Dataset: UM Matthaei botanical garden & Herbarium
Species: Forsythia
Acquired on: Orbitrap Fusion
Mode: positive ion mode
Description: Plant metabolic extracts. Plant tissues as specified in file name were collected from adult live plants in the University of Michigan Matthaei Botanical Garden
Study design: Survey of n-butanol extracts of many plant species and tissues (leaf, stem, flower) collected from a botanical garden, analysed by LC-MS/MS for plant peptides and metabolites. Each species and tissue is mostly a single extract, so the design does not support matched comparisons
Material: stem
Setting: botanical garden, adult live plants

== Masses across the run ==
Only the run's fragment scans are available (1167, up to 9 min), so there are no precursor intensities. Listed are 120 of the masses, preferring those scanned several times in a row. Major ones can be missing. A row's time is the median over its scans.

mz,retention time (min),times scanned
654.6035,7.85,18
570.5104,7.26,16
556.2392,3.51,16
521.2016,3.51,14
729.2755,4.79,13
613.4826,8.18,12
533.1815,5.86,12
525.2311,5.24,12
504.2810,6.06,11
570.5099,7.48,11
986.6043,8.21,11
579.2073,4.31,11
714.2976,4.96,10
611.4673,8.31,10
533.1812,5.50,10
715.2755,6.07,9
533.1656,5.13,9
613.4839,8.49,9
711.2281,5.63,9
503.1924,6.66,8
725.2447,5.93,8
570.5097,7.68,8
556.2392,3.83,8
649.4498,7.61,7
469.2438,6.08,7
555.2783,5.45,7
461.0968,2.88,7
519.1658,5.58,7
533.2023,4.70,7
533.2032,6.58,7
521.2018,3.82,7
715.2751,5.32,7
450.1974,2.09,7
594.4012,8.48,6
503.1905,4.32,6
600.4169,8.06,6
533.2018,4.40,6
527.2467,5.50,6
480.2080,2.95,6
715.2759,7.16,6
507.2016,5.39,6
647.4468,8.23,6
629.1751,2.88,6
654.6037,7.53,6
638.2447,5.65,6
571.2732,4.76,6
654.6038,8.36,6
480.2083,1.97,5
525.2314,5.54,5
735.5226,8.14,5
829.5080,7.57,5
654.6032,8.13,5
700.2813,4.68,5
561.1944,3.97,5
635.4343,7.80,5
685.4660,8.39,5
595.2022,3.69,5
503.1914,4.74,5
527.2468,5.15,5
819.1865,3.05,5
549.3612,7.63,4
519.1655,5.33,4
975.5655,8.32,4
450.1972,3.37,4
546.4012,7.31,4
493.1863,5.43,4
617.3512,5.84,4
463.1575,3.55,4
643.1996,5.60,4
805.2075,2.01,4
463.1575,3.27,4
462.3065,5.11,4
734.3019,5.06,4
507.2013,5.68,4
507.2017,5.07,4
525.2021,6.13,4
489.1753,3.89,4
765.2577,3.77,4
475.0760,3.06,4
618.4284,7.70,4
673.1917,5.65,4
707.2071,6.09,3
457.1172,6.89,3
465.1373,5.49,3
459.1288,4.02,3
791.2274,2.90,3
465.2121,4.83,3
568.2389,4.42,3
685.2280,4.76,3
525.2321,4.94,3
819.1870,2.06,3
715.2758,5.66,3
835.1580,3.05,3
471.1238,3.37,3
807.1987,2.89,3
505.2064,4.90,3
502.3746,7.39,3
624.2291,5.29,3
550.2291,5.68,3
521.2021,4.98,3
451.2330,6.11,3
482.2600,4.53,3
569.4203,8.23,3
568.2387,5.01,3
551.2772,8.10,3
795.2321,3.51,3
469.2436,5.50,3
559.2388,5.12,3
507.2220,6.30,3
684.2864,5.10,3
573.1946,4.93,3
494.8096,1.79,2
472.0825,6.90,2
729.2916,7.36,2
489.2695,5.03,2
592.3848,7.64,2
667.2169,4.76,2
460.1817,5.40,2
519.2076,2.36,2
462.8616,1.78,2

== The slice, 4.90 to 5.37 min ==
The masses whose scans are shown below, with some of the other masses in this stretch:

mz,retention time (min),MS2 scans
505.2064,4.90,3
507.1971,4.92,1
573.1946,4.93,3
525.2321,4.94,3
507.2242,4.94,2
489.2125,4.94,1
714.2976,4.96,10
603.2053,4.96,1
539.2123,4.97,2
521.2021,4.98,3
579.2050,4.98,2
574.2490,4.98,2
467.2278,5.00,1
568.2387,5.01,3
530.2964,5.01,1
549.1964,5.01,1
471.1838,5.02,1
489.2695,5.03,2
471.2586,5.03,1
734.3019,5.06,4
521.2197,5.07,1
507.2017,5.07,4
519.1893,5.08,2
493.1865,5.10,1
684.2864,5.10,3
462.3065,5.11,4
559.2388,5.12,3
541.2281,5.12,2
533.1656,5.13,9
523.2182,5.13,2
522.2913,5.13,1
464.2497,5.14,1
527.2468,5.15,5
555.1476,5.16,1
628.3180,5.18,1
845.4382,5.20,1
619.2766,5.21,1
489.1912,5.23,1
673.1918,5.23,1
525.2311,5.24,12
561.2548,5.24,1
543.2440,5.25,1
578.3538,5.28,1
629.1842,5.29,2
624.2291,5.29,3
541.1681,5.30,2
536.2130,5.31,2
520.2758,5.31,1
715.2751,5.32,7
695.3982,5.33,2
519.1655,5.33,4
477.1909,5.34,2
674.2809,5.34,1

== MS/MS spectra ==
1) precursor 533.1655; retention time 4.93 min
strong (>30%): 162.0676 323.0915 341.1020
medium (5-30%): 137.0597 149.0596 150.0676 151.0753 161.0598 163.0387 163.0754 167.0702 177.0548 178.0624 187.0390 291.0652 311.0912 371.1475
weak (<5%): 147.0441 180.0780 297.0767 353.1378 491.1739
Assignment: Likely formula C26H28O12 ([M+H]+, ion C26H29O12+). Confidence 0.91.
Fragment ions: 371.1475 = C21H23O6+; 341.1020 = C19H17O6+; 323.0915 = C19H15O5+; 311.0912 = C18H15O5+; 297.0767 = C17H13O5+; 291.0652 = C18H11O4+; 187.0390 = C11H7O3+; 177.0548 = C10H9O3+; 167.0702 = C9H11O3+; 163.0754 = C10H11O2+; 163.0387 = C9H7O3+; 162.0676 = C10H10O2+•; 161.0598 = C10H9O2+; 151.0753 = C9H11O2+; 150.0676 = C9H10O2+•; 149.0596 = C9H9O2+; 147.0441 = C9H7O2+; 137.0597 = C8H9O2+

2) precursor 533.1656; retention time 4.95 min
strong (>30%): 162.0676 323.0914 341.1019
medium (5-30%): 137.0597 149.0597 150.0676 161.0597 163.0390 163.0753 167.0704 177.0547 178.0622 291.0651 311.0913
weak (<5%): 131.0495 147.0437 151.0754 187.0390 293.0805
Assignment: Likely formula C26H28O12 ([M+H]+, ion C26H29O12+). Confidence 0.92.
Fragment ions: 341.1019 = C19H17O6+; 323.0914 = C19H15O5+; 311.0913 = C18H15O5+; 293.0805 = C18H13O4+; 291.0651 = C18H11O4+; 187.0390 = C11H7O3+; 177.0547 = C10H9O3+; 167.0704 = C9H11O3+; 163.0753 = C10H11O2+; 163.0390 = C9H7O3+; 162.0676 = C10H10O2+•; 161.0597 = C10H9O2+; 151.0754 = C9H11O2+; 150.0676 = C9H10O2+•; 149.0597 = C9H9O2+; 137.0597 = C8H9O2+

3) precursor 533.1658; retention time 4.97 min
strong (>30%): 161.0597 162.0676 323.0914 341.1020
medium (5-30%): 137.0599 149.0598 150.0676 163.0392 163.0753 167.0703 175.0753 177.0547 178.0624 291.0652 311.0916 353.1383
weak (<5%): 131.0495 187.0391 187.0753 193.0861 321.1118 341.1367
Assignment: Likely formula C26H28O12 ([M+H]+, ion C26H29O12+). Confidence 0.91.
Fragment ions: 353.1383 = C21H21O5+; 341.1020 = C19H17O6+; 323.0914 = C19H15O5+; 321.1118 = C20H17O4+; 311.0916 = C18H15O5+; 291.0652 = C18H11O4+; 177.0547 = C10H9O3+; 175.0753 = C11H11O2+; 167.0703 = C9H11O3+; 163.0753 = C10H11O2+; 163.0392 = C9H7O3+; 162.0676 = C10H10O2+•; 161.0597 = C10H9O2+; 150.0676 = C9H10O2+•; 149.0598 = C9H9O2+; 137.0599 = C8H9O2+

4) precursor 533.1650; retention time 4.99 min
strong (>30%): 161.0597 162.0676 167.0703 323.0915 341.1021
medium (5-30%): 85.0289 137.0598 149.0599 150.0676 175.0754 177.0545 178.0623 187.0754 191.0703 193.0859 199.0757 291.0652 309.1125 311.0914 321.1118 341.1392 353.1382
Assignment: Likely formula C26H28O12 ([M+H]+, ion C26H29O12+). Confidence 0.87.
Fragment ions: 353.1382 = C21H21O5+; 341.1392 = C20H21O5+; 341.1021 = C19H17O6+; 323.0915 = C19H15O5+; 321.1118 = C20H17O4+; 311.0914 = C18H15O5+; 309.1125 = C19H17O4+; 291.0652 = C18H11O4+; 199.0757 = C13H11O2+; 193.0859 = C11H13O3+; 191.0703 = C11H11O3+; 187.0754 = C12H11O2+; 178.0623 = C10H10O3+•; 177.0545 = C10H9O3+; 175.0754 = C11H11O2+; 167.0703 = C9H11O3+; 162.0676 = C10H10O2+•; 161.0597 = C10H9O2+; 150.0676 = C9H10O2+•; 149.0599 = C9H9O2+; 137.0598 = C8H9O2+; 85.0289 = C4H5O2+

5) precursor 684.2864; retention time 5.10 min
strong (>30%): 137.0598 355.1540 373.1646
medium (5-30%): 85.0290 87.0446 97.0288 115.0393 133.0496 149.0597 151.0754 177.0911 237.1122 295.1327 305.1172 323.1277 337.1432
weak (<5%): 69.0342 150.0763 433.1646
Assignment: Likely formula C32H42O15 ([M+NH4]+, ion C32H46NO15+). Confidence 1.00. Class: Lignan glycosides.
Fragment ions: 373.1646 = C21H25O6+; 355.1540 = C21H23O5+; 337.1432 = C21H21O4+; 323.1277 = C20H19O4+; 305.1172 = C20H17O3+; 295.1327 = C19H19O3+; 237.1122 = C13H17O4+; 177.0911 = C11H13O2+; 151.0754 = C9H11O2+; 149.0597 = C9H9O2+; 137.0598 = C8H9O2+; 133.0496 = C5H9O4+; 115.0393 = C5H7O3+; 97.0288 = C5H5O2+; 87.0446 = C4H7O2+; 85.0290 = C4H5O2+
Possible structures for C32H42O15 [M+NH4]+ (probability): 0.12 COc1ccc(CC2COC(=O)C2Cc2ccc(OC3OC(COC4OCC(O)(CO)C4O)C(O)C(O)C3O)c(OC)c2)cc1OC; 0.88 none of these

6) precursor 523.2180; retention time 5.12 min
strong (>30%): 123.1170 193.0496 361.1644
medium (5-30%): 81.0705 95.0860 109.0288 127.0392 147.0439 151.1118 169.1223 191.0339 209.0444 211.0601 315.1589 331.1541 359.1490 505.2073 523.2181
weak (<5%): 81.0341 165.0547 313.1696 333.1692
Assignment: Composition C26H35O11+; not identified further. Confidence 1.00.
Fragment ions: 523.2181 = C26H35O11+ (precursor); 505.2073 = C26H33O10+ loss of H2O; 361.1644 = C20H25O6+; 359.1490 = C20H23O6+; 331.1541 = C19H23O5+; 315.1589 = C19H23O4+; 211.0601 = C10H11O5+; 209.0444 = C10H9O5+; 193.0496 = C10H9O4+; 191.0339 = C10H7O4+; 169.1223 = C10H17O2+; 165.0547 = C9H9O3+; 151.1118 = C10H15O+; 147.0439 = C9H7O2+; 127.0392 = C6H7O3+; 123.1170 = C9H15+; 109.0288 = C6H5O2+; 95.0860 = C7H11+; 81.0705 = C6H9+; 81.0341 = C5H5O+

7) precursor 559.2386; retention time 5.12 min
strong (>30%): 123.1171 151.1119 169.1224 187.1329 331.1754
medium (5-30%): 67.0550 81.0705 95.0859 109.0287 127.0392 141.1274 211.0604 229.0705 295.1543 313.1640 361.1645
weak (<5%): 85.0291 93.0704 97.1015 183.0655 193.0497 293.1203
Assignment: Likely formula C26H38O13 ([M+H]+, ion C26H39O13+). Confidence 0.97.
Fragment ions: 361.1645 = C20H25O6+; 331.1754 = C16H27O7+; 313.1640 = C16H25O6+; 295.1543 = C16H23O5+; 229.0705 = C10H13O6+; 211.0604 = C10H11O5+; 193.0497 = C10H9O4+; 187.1329 = C10H19O3+; 183.0655 = C9H11O4+; 169.1224 = C10H17O2+; 151.1119 = C10H15O+; 141.1274 = C9H17O+; 127.0392 = C6H7O3+; 123.1171 = C9H15+; 109.0287 = C6H5O2+; 97.1015 = C7H13+; 95.0859 = C7H11+; 93.0704 = C7H9+; 85.0291 = C4H5O2+; 81.0705 = C6H9+; 67.0550 = C5H7+

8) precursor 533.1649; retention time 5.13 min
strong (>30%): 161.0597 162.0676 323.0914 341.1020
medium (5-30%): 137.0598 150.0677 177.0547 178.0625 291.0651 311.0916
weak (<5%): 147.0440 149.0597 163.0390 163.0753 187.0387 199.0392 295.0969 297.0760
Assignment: Likely formula C26H28O12 ([M+H]+, ion C26H29O12+). Confidence 0.92.
Fragment ions: 341.1020 = C19H17O6+; 323.0914 = C19H15O5+; 311.0916 = C18H15O5+; 297.0760 = C17H13O5+; 291.0651 = C18H11O4+; 177.0547 = C10H9O3+; 163.0390 = C9H7O3+; 162.0676 = C10H10O2+•; 161.0597 = C10H9O2+; 147.0440 = C9H7O2+; 137.0598 = C8H9O2+

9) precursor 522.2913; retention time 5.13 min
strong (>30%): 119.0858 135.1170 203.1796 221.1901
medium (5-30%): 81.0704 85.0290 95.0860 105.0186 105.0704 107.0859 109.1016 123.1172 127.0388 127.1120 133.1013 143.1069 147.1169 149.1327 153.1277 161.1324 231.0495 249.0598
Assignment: Likely formula C24H40O11 ([M+NH4]+, ion C24H44NO11+). Confidence 0.95.
Fragment ions: 249.0598 = C9H13O8+; 231.0495 = C9H11O7+; 221.1901 = C15H25O+; 203.1796 = C15H23+; 161.1324 = C12H17+; 153.1277 = C10H17O+; 149.1327 = C11H17+; 147.1169 = C11H15+; 143.1069 = C8H15O2+; 135.1170 = C10H15+; 133.1013 = C10H13+; 127.1120 = C8H15O+; 127.0388 = C6H7O3+; 123.1172 = C9H15+; 119.0858 = C9H11+; 109.1016 = C8H13+; 107.0859 = C8H11+; 105.0704 = C8H9+; 105.0186 = C3H5O4+; 95.0860 = C7H11+; 85.0290 = C4H5O2+; 81.0704 = C6H9+

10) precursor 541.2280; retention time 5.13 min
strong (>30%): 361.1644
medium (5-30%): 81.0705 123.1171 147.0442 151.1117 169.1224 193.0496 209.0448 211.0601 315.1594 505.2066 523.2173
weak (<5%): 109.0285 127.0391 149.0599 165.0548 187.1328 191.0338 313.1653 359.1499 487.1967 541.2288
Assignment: Elutes with scan 7, and the two masses fit one molecule, C26H38O13, as [M+H]+ there and [M+H-H2O]+ here. So this ion is probably C26H37O12+.
Fragment ions: 541.2288 = C26H37O12+ (precursor); 523.2173 = C26H35O11+ loss of H2O; 505.2066 = C26H33O10+ loss of 2 H2O; 487.1967 = C26H31O9+ loss of 3 H2O; 361.1644 = C20H25O6+; 315.1594 = C19H23O4+; 313.1653 = C16H25O6+; 211.0601 = C10H11O5+; 209.0448 = C10H9O5+; 193.0496 = C10H9O4+; 169.1224 = C10H17O2+; 151.1117 = C10H15O+; 147.0442 = C9H7O2+; 127.0391 = C6H7O3+; 123.1171 = C9H15+; 109.0285 = C6H5O2+; 81.0705 = C6H9+

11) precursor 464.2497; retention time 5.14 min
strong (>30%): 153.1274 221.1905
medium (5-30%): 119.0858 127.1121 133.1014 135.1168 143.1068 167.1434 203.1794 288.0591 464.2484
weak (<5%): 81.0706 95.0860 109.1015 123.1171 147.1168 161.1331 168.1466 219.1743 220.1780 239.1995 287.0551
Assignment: Likely formula C21H34O10 ([M+NH4]+, ion C21H38NO10+). Confidence 0.74.
Fragment ions: 464.2484 = C21H38NO10+ (precursor); 239.1995 = C15H27O2+; 221.1905 = C15H25O+; 219.1743 = C15H23O+; 203.1794 = C15H23+; 167.1434 = C11H19O+; 161.1331 = C12H17+; 153.1274 = C10H17O+; 147.1168 = C11H15+; 143.1068 = C8H15O2+; 135.1168 = C10H15+; 133.1014 = C10H13+; 127.1121 = C8H15O+; 123.1171 = C9H15+; 119.0858 = C9H11+

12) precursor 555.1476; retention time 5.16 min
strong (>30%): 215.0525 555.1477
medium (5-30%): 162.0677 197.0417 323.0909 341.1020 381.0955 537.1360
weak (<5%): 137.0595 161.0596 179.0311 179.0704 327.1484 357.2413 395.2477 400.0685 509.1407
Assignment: This mass peaks at the same time as that of scan 1, and together they fit one molecule, C26H28O12, as [M+H]+ there and [M+Na]+ here. That would make the ion C26H28NaO12+.
Fragment ions: 555.1477 = C26H28NaO12+ (precursor); 537.1360 = C26H26NaO11+ loss of H2O; 509.1407 = C25H26NaO10+ loss of CH2O2; 341.1020 = C19H17O6+; 215.0525 = C7H12NaO6+; 197.0417 = C7H10NaO5+; 179.0704 = C10H11O3+; 179.0311 = C7H8NaO4+; 162.0677 = C10H10O2+•; 161.0596 = C10H9O2+; 137.0595 = C8H9O2+

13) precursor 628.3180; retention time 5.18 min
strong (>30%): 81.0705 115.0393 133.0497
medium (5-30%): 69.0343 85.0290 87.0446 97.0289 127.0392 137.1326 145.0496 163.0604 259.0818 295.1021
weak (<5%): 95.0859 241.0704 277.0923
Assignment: Likely formula C27H46O15 ([M+NH4]+, ion C27H50NO15+). Confidence 0.99.
Fragment ions: 295.1021 = C11H19O9+; 277.0923 = C11H17O8+; 259.0818 = C11H15O7+; 163.0604 = C6H11O5+; 145.0496 = C6H9O4+; 137.1326 = C10H17+; 133.0497 = C5H9O4+; 127.0392 = C6H7O3+; 115.0393 = C5H7O3+; 97.0289 = C5H5O2+; 87.0446 = C4H7O2+; 85.0290 = C4H5O2+; 81.0705 = C6H9+; 69.0343 = C4H5O+

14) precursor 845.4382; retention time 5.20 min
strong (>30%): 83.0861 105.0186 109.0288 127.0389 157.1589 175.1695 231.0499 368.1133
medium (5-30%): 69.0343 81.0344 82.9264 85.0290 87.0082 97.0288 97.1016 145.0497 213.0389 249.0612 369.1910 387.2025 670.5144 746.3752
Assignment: Best ion formula, uncertain: C38H69O20+. Confidence 0.51.
Fragment ions: 746.3752 = C36H58O16+•; 387.2025 = C19H31O8+; 369.1910 = C19H29O7+; 249.0612 = C9H13O8+; 231.0499 = C9H11O7+; 213.0389 = C9H9O6+; 175.1695 = C10H23O2+; 157.1589 = C10H21O+; 145.0497 = C6H9O4+; 127.0389 = C6H7O3+; 109.0288 = C6H5O2+; 105.0186 = C3H5O4+; 97.1016 = C7H13+; 97.0288 = C5H5O2+; 87.0082 = C3H3O3+; 85.0290 = C4H5O2+; 83.0861 = C6H11+; 81.0344 = C5H5O+; 69.0343 = C4H5O+

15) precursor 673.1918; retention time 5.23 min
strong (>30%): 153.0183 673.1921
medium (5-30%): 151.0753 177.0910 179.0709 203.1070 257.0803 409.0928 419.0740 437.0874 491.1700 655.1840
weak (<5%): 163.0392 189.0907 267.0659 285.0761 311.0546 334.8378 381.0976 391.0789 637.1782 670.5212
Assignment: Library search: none. Ranked ion formulas (unconfirmed): C37H29N4O9+ 0.13.

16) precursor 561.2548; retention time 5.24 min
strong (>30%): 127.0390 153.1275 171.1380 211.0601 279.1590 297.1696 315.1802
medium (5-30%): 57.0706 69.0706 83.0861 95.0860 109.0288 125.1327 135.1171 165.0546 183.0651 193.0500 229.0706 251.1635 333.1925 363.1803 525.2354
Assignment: Likely formula C26H40O13 ([M+H]+, ion C26H41O13+). Confidence 0.94.
Fragment ions: 525.2354 = C26H37O11+ loss of 2 H2O; 363.1803 = C20H27O6+; 333.1925 = C16H29O7+; 315.1802 = C16H27O6+; 297.1696 = C16H25O5+; 279.1590 = C16H23O4+; 251.1635 = C15H23O3+; 229.0706 = C10H13O6+; 211.0601 = C10H11O5+; 193.0500 = C10H9O4+; 183.0651 = C9H11O4+; 171.1380 = C10H19O2+; 165.0546 = C9H9O3+; 153.1275 = C10H17O+; 135.1171 = C10H15+; 127.0390 = C6H7O3+; 125.1327 = C9H17+; 109.0288 = C6H5O2+; 95.0860 = C7H11+; 83.0861 = C6H11+; 69.0706 = C5H9+; 57.0706 = C4H9+

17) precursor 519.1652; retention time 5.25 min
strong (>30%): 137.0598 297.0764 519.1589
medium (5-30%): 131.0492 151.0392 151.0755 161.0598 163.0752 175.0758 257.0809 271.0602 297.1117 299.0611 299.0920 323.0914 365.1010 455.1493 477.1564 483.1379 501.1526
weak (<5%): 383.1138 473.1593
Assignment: Likely formula C29H26O9 ([M+H]+, ion C29H27O9+). Confidence 0.98.
Fragment ions: 501.1526 = C29H25O8+ loss of H2O; 477.1564 = C27H25O8+ loss of C2H2O; 473.1593 = C28H25O7+ loss of CH2O2; 455.1493 = C28H23O6+ loss of CH2O2 + H2O; 383.1138 = C21H19O7+; 365.1010 = C21H17O6+; 323.0914 = C19H15O5+; 299.0920 = C17H15O5+; 297.1117 = C18H17O4+; 297.0764 = C17H13O5+; 271.0602 = C15H11O5+; 257.0809 = C15H13O4+; 175.0758 = C11H11O2+; 163.0752 = C10H11O2+; 161.0598 = C10H9O2+; 151.0755 = C9H11O2+; 151.0392 = C8H7O3+; 137.0598 = C8H9O2+; 131.0492 = C9H7O+

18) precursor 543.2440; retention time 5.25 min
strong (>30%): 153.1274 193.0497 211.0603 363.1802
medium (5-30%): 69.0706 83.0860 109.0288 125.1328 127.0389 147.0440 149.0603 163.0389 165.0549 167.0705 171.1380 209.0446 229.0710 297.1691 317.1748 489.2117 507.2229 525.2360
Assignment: Appears at about the same time as scan 16, and the two masses fit one molecule, C26H40O13, as [M+H]+ there and [M+H-H2O]+ here. The ion is then C26H39O12+.
Fragment ions: 525.2360 = C26H37O11+ loss of H2O; 507.2229 = C26H35O10+ loss of 2 H2O; 489.2117 = C26H33O9+ loss of 3 H2O; 363.1802 = C20H27O6+; 317.1748 = C19H25O4+; 297.1691 = C16H25O5+; 229.0710 = C10H13O6+; 211.0603 = C10H11O5+; 209.0446 = C10H9O5+; 193.0497 = C10H9O4+; 171.1380 = C10H19O2+; 167.0705 = C9H11O3+; 165.0549 = C9H9O3+; 163.0389 = C9H7O3+; 153.1274 = C10H17O+; 149.0603 = C9H9O2+; 147.0440 = C9H7O2+; 127.0389 = C6H7O3+; 125.1328 = C9H17+; 109.0288 = C6H5O2+; 83.0860 = C6H11+; 69.0706 = C5H9+

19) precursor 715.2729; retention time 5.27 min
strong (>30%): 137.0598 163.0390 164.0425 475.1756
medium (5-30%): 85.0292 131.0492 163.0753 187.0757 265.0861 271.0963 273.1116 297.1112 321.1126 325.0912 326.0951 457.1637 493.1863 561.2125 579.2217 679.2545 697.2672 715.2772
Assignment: Likely formula C40H42O12 ([M+H]+, ion C40H43O12+). Confidence 0.92. Class: Furanoid lignans.
Fragment ions: 715.2772 = C40H43O12+ (precursor); 697.2672 = C40H41O11+ loss of H2O; 679.2545 = C40H39O10+ loss of 2 H2O; 579.2217 = C32H35O10+; 561.2125 = C32H33O9+; 493.1863 = C28H29O8+; 475.1756 = C28H27O7+; 457.1637 = C28H25O6+; 326.0951 = C22H14O3+•; 325.0912 = C15H17O8+; 321.1126 = C20H17O4+; 297.1112 = C18H17O4+; 273.1116 = C16H17O4+; 271.0963 = C16H15O4+; 265.0861 = C17H13O3+; 187.0757 = C12H11O2+; 163.0753 = C10H11O2+; 163.0390 = C9H7O3+; 137.0598 = C8H9O2+; 131.0492 = C9H7O+; 85.0292 = C4H5O2+

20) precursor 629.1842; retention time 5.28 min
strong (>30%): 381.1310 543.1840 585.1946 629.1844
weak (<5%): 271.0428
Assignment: Likely formula C29H34O14 ([M+Na]+, ion C29H34NaO14+). Confidence 0.95.
Fragment ions: 629.1844 = C29H34NaO14+ (precursor); 585.1946 = C28H34NaO12+ loss of CO2; 543.1840 = C26H32NaO11+ loss of C3H2O3; 381.1310 = C20H22NaO6+

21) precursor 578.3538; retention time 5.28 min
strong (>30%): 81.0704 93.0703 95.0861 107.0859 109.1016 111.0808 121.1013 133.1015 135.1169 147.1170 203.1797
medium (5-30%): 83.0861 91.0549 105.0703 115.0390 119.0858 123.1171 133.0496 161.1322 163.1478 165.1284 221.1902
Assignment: Likely formula C28H48O11 ([M+NH4]+, ion C28H52NO11+). Confidence 0.98.
Fragment ions: 221.1902 = C15H25O+; 203.1797 = C15H23+; 165.1284 = C11H17O+; 163.1478 = C12H19+; 161.1322 = C12H17+; 147.1170 = C11H15+; 135.1169 = C10H15+; 133.1015 = C10H13+; 133.0496 = C5H9O4+; 123.1171 = C9H15+; 121.1013 = C9H13+; 119.0858 = C9H11+; 115.0390 = C5H7O3+; 111.0808 = C7H11O+; 109.1016 = C8H13+; 107.0859 = C8H11+; 105.0703 = C8H9+; 95.0861 = C7H11+; 93.0703 = C7H9+; 91.0549 = C7H7+; 83.0861 = C6H11+; 81.0704 = C6H9+

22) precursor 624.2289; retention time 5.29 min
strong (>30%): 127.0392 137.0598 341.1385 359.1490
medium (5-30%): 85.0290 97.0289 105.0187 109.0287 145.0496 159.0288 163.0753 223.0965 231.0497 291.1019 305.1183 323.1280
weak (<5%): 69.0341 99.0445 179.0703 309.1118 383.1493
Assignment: Appears at about the same time as scan 20, and the two masses fit one molecule, C29H34O14, as [M+Na]+ there and [M+NH4]+ here. That would make the ion C29H38NO14+.
Fragment ions: 359.1490 = C20H23O6+; 341.1385 = C20H21O5+; 323.1280 = C20H19O4+; 305.1183 = C20H17O3+; 291.1019 = C19H15O3+; 231.0497 = C9H11O7+; 223.0965 = C12H15O4+; 163.0753 = C10H11O2+; 159.0288 = C6H7O5+; 145.0496 = C6H9O4+; 137.0598 = C8H9O2+; 127.0392 = C6H7O3+; 109.0287 = C6H5O2+; 105.0187 = C3H5O4+; 99.0445 = C5H7O2+; 97.0289 = C5H5O2+; 85.0290 = C4H5O2+

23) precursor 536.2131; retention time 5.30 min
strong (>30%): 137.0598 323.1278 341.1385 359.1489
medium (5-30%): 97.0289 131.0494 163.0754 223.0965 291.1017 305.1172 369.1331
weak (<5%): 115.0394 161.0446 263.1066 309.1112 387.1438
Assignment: Likely formula C26H30O11 ([M+NH4]+, ion C26H34NO11+). Confidence 1.00. Class: Lignan glycosides.
Fragment ions: 387.1438 = C21H23O7+; 369.1331 = C21H21O6+; 359.1489 = C20H23O6+; 341.1385 = C20H21O5+; 323.1278 = C20H19O4+; 309.1112 = C19H17O4+; 291.1017 = C19H15O3+; 263.1066 = C18H15O2+; 223.0965 = C12H15O4+; 163.0754 = C10H11O2+; 161.0446 = C6H9O5+; 137.0598 = C8H9O2+; 131.0494 = C9H7O+; 97.0289 = C5H5O2+

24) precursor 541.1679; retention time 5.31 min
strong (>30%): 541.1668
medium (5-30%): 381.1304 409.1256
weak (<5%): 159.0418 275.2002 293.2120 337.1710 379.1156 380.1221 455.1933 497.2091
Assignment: Comes out with scan 23, and together they fit one molecule, C26H30O11, as [M+NH4]+ there and [M+Na]+ here. That would make the ion C26H30NaO11+.
Fragment ions: 541.1668 = C26H30NaO11+ (precursor); 409.1256 = C21H22NaO7+; 381.1304 = C20H22NaO6+; 380.1221 = C20H21NaO6+•; 379.1156 = C20H20NaO6+; 275.2002 = C18H27O2+; 159.0418 = C8H8NaO2+

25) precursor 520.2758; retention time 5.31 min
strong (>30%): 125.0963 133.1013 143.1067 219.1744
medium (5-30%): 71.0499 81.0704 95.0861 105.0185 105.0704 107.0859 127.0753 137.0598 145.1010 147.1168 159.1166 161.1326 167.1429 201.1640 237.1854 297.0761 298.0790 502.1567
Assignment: Likely formula C24H38O11 ([M+NH4]+, ion C24H42NO11+). Confidence 0.93.
Fragment ions: 237.1854 = C15H25O2+; 219.1744 = C15H23O+; 201.1640 = C15H21+; 167.1429 = C11H19O+; 161.1326 = C12H17+; 159.1166 = C12H15+; 147.1168 = C11H15+; 145.1010 = C11H13+; 143.1067 = C8H15O2+; 137.0598 = C8H9O2+; 133.1013 = C10H13+; 127.0753 = C7H11O2+; 125.0963 = C8H13O+; 107.0859 = C8H11+; 105.0704 = C8H9+; 105.0185 = C3H5O4+; 95.0861 = C7H11+; 81.0704 = C6H9+; 71.0499 = C4H7O+

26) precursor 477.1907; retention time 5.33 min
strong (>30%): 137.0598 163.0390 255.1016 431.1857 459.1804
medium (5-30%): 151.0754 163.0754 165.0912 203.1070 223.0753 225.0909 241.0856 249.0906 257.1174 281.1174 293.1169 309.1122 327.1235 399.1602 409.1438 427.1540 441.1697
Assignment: Composition C28H29O7+; not identified further. Confidence 1.00.
Fragment ions: 459.1804 = C28H27O6+ loss of H2O; 441.1697 = C28H25O5+ loss of 2 H2O; 431.1857 = C27H27O5+ loss of CH2O2; 427.1540 = C27H23O5+; 409.1438 = C27H21O4+; 399.1602 = C26H23O4+ loss of C2H6O3; 327.1235 = C19H19O5+; 309.1122 = C19H17O4+; 293.1169 = C19H17O3+; 281.1174 = C18H17O3+; 257.1174 = C16H17O3+; 255.1016 = C16H15O3+; 249.0906 = C17H13O2+; 241.0856 = C15H13O3+; 225.0909 = C15H13O2+; 223.0753 = C15H11O2+; 203.1070 = C13H15O2+; 165.0912 = C10H13O2+; 163.0754 = C10H11O2+; 163.0390 = C9H7O3+; 151.0754 = C9H11O2+; 137.0598 = C8H9O2+

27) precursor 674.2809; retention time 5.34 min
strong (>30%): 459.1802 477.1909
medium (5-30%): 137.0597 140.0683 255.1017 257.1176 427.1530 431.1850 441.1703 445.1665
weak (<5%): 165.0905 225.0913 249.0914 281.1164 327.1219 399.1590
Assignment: Likely formula C34H40O13 ([M+NH4]+, ion C34H44NO13+). Confidence 0.87.
Fragment ions: 477.1909 = C28H29O7+; 431.1850 = C27H27O5+; 281.1164 = C18H17O3+; 257.1176 = C16H17O3+; 255.1017 = C16H15O3+; 225.0913 = C15H13O2+; 165.0905 = C10H13O2+; 137.0597 = C8H9O2+

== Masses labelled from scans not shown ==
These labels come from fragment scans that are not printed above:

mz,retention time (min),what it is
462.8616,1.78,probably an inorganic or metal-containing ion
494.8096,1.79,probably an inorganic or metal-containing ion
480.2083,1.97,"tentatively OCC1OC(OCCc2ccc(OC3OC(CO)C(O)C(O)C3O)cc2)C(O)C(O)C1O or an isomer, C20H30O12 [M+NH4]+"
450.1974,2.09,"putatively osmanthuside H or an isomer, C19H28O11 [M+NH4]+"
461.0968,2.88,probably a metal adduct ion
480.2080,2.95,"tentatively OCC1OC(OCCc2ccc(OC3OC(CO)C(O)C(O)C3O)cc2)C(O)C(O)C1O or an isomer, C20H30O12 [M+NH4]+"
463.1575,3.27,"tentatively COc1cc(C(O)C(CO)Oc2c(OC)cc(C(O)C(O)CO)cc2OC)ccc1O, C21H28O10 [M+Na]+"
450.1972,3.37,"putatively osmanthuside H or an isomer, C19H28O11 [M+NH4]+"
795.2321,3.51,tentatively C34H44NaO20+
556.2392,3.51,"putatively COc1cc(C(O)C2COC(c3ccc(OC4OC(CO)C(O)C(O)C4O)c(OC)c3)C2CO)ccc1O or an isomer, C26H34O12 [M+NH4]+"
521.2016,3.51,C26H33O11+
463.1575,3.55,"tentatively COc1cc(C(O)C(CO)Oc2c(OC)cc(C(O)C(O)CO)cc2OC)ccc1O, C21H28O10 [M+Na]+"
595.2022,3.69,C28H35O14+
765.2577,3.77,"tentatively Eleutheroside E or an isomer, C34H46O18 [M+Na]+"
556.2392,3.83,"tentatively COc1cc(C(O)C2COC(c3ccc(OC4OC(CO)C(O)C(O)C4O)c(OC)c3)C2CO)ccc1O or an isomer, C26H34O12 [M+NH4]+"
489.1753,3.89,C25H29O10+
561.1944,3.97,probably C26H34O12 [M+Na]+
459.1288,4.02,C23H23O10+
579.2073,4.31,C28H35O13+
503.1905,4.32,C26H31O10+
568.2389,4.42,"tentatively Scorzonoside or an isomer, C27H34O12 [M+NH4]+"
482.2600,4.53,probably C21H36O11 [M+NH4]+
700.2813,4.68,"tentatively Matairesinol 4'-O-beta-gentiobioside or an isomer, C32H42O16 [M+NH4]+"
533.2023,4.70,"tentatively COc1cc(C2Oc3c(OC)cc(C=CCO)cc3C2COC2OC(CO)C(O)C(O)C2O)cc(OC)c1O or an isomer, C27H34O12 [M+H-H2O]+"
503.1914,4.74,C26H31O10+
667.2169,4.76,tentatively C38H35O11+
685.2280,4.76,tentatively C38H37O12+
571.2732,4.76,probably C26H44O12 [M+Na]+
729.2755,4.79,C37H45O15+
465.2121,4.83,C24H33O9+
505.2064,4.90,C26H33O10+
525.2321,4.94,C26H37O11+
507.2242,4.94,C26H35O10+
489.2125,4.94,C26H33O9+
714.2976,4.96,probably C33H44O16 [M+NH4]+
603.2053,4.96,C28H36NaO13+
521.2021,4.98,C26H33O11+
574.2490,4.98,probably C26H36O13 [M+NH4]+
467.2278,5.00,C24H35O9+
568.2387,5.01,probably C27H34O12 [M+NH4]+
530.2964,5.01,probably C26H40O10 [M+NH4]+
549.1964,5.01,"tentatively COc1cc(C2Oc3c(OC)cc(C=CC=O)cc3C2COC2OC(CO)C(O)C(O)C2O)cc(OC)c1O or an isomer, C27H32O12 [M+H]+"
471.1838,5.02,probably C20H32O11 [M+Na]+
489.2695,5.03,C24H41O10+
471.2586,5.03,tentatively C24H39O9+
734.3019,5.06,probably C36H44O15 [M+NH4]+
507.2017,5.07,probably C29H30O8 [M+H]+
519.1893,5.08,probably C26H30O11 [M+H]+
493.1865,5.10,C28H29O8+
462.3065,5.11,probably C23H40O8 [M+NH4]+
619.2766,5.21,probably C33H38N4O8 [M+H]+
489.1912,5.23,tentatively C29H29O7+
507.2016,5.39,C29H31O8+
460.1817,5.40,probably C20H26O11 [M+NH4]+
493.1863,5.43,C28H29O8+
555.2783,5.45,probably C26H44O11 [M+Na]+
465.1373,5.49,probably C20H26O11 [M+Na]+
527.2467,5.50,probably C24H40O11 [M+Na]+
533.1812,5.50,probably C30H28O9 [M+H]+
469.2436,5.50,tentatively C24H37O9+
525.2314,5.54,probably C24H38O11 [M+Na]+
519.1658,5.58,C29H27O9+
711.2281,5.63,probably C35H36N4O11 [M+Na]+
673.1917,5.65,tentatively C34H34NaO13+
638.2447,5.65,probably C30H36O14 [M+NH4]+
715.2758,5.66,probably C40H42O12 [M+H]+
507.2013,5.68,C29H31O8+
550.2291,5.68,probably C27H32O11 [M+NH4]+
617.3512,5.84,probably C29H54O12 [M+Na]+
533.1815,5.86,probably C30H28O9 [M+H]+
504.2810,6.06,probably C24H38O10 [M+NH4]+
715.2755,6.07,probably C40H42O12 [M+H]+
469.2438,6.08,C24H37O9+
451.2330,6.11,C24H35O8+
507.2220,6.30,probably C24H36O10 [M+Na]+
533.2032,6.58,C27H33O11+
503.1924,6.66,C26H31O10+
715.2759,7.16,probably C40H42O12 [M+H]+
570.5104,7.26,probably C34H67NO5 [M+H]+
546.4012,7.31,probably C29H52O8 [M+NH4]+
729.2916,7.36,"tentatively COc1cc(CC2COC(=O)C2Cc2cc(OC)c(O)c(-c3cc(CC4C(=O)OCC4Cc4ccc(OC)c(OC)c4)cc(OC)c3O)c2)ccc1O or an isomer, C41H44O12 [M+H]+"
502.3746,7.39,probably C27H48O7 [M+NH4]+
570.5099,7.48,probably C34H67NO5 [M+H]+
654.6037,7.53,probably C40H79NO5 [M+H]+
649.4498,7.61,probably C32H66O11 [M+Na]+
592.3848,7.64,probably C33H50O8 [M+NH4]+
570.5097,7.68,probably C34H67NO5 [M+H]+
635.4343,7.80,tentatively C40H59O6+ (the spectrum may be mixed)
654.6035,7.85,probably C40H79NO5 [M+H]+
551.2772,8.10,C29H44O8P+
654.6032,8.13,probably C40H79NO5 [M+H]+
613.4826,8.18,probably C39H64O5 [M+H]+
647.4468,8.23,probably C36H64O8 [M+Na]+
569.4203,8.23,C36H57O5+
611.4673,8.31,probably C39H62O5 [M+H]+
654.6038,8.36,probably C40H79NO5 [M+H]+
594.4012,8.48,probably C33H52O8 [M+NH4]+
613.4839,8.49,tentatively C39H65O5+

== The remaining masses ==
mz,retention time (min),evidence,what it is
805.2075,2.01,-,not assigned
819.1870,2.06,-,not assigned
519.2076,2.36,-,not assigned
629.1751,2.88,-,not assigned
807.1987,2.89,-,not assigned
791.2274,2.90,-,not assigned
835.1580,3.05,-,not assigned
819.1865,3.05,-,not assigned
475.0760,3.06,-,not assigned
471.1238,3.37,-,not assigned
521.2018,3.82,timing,probably [M+H-H2O]+ of the molecule that gives 556.2392 (C26H34O12)
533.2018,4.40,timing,probably [M+H-H2O]+ of the molecule that gives 568.2389 (tentatively Scorzonoside or an isomer)
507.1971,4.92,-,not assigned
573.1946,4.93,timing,probably [M+Na]+ of the molecule that gives 568.2387 (C27H34O12)
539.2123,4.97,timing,probably [M+H-H2O]+ of the molecule that gives 574.2490 (C26H36O13)
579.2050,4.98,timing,probably [M+Na]+ of the molecule that gives 574.2490 (C26H36O13)
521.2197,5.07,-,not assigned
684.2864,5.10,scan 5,probably C32H42O15 [M+NH4]+
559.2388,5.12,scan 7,probably C26H38O13 [M+H]+
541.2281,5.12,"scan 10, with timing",probably [M+H-H2O]+ of the molecule that gives 559.2388 (C26H38O13)
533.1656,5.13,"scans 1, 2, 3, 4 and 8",probably C26H28O12 [M+H]+
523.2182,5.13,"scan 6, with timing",probably [M+H-2H2O]+ of the molecule that gives 559.2388 (C26H38O13)
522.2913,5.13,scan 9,probably C24H40O11 [M+NH4]+
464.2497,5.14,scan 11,probably C21H34O10 [M+NH4]+
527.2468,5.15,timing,probably [M+Na]+ of the molecule that gives 522.2913 (C24H40O11)
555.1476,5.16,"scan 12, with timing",probably [M+Na]+ of the molecule that gives 533.1656 (C26H28O12)
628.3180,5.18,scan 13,probably C27H46O15 [M+NH4]+
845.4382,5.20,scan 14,tentatively C38H69O20+
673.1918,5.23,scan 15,not assigned
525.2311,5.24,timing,probably [M+Na]+ of the molecule that gives 520.2758 (C24H38O11)
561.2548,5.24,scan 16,probably C26H40O13 [M+H]+
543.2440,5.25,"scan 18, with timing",probably [M+H-H2O]+ of the molecule that gives 561.2548 (C26H40O13)
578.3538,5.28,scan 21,probably C28H48O11 [M+NH4]+
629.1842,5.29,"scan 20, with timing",probably [M+Na]+ of the molecule that gives 624.2291 (C29H34O14)
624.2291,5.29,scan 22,probably C29H34O14 [M+NH4]+
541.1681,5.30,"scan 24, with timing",probably [M+Na]+ of the molecule that gives 536.2130 (C26H30O11)
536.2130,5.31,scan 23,probably C26H30O11 [M+NH4]+
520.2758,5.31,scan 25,probably C24H38O11 [M+NH4]+
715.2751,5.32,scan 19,probably C40H42O12 [M+H]+
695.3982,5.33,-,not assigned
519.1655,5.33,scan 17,probably C29H26O9 [M+H]+
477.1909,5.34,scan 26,C28H29O7+
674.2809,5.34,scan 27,probably C34H40O13 [M+NH4]+
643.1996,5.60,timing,probably [M+Na]+ of the molecule that gives 638.2447 (C30H36O14)
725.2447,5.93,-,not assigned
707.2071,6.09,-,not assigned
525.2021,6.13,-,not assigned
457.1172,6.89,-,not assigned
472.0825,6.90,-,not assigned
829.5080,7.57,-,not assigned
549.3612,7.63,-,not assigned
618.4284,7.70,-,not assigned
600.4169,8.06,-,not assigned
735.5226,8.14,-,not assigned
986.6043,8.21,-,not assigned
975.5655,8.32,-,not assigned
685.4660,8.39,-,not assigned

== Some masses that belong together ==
- At 3.83 min, 2 masses probably come from one molecule, tentatively COc1cc(C(O)C2COC(c3ccc(OC4OC(CO)C(O)C(O)C4O)c(OC)c3)C2CO)ccc1O or an isomer (C26H34O12): 556.2392 [M+NH4]+ and 521.2018 [M+H-H2O]+.
- At 4.42 min, 2 masses probably come from one molecule, tentatively Scorzonoside or an isomer (C27H34O12): 568.2389 [M+NH4]+ and 533.2018 [M+H-H2O]+.
- At 4.98 min, 3 masses probably come from one molecule, C26H36O13: 574.2490 [M+NH4]+, 579.2050 [M+Na]+ and 539.2123 [M+H-H2O]+.
- At 5.01 min, 2 masses probably come from one molecule, C27H34O12: 568.2387 [M+NH4]+ and 573.1946 [M+Na]+.
- At 5.12 min, 3 masses probably come from one molecule, C26H38O13: 559.2388 [M+H]+, 541.2281 [M+H-H2O]+ and 523.2182 [M+H-2H2O]+.
- At 5.13 min, 2 masses probably come from one molecule, C26H28O12: 533.1656 [M+H]+ and 555.1476 [M+Na]+.
- At 5.13 min, 2 masses probably come from one molecule, C24H40O11: 522.2913 [M+NH4]+ and 527.2468 [M+Na]+.
- At 5.24 min, 2 masses probably come from one molecule, C26H40O13: 561.2548 [M+H]+ and 543.2440 [M+H-H2O]+.
- At 5.29 min, 2 masses probably come from one molecule, C29H34O14: 624.2291 [M+NH4]+ and 629.1842 [M+Na]+.
- At 5.31 min, 2 masses probably come from one molecule, C26H30O11: 536.2130 [M+NH4]+ and 541.1681 [M+Na]+.
- At 5.31 min, 2 masses probably come from one molecule, C24H38O11: 520.2758 [M+NH4]+ and 525.2311 [M+Na]+.
- At 5.65 min, 2 masses probably come from one molecule, C30H36O14: 638.2447 [M+NH4]+ and 643.1996 [M+Na]+.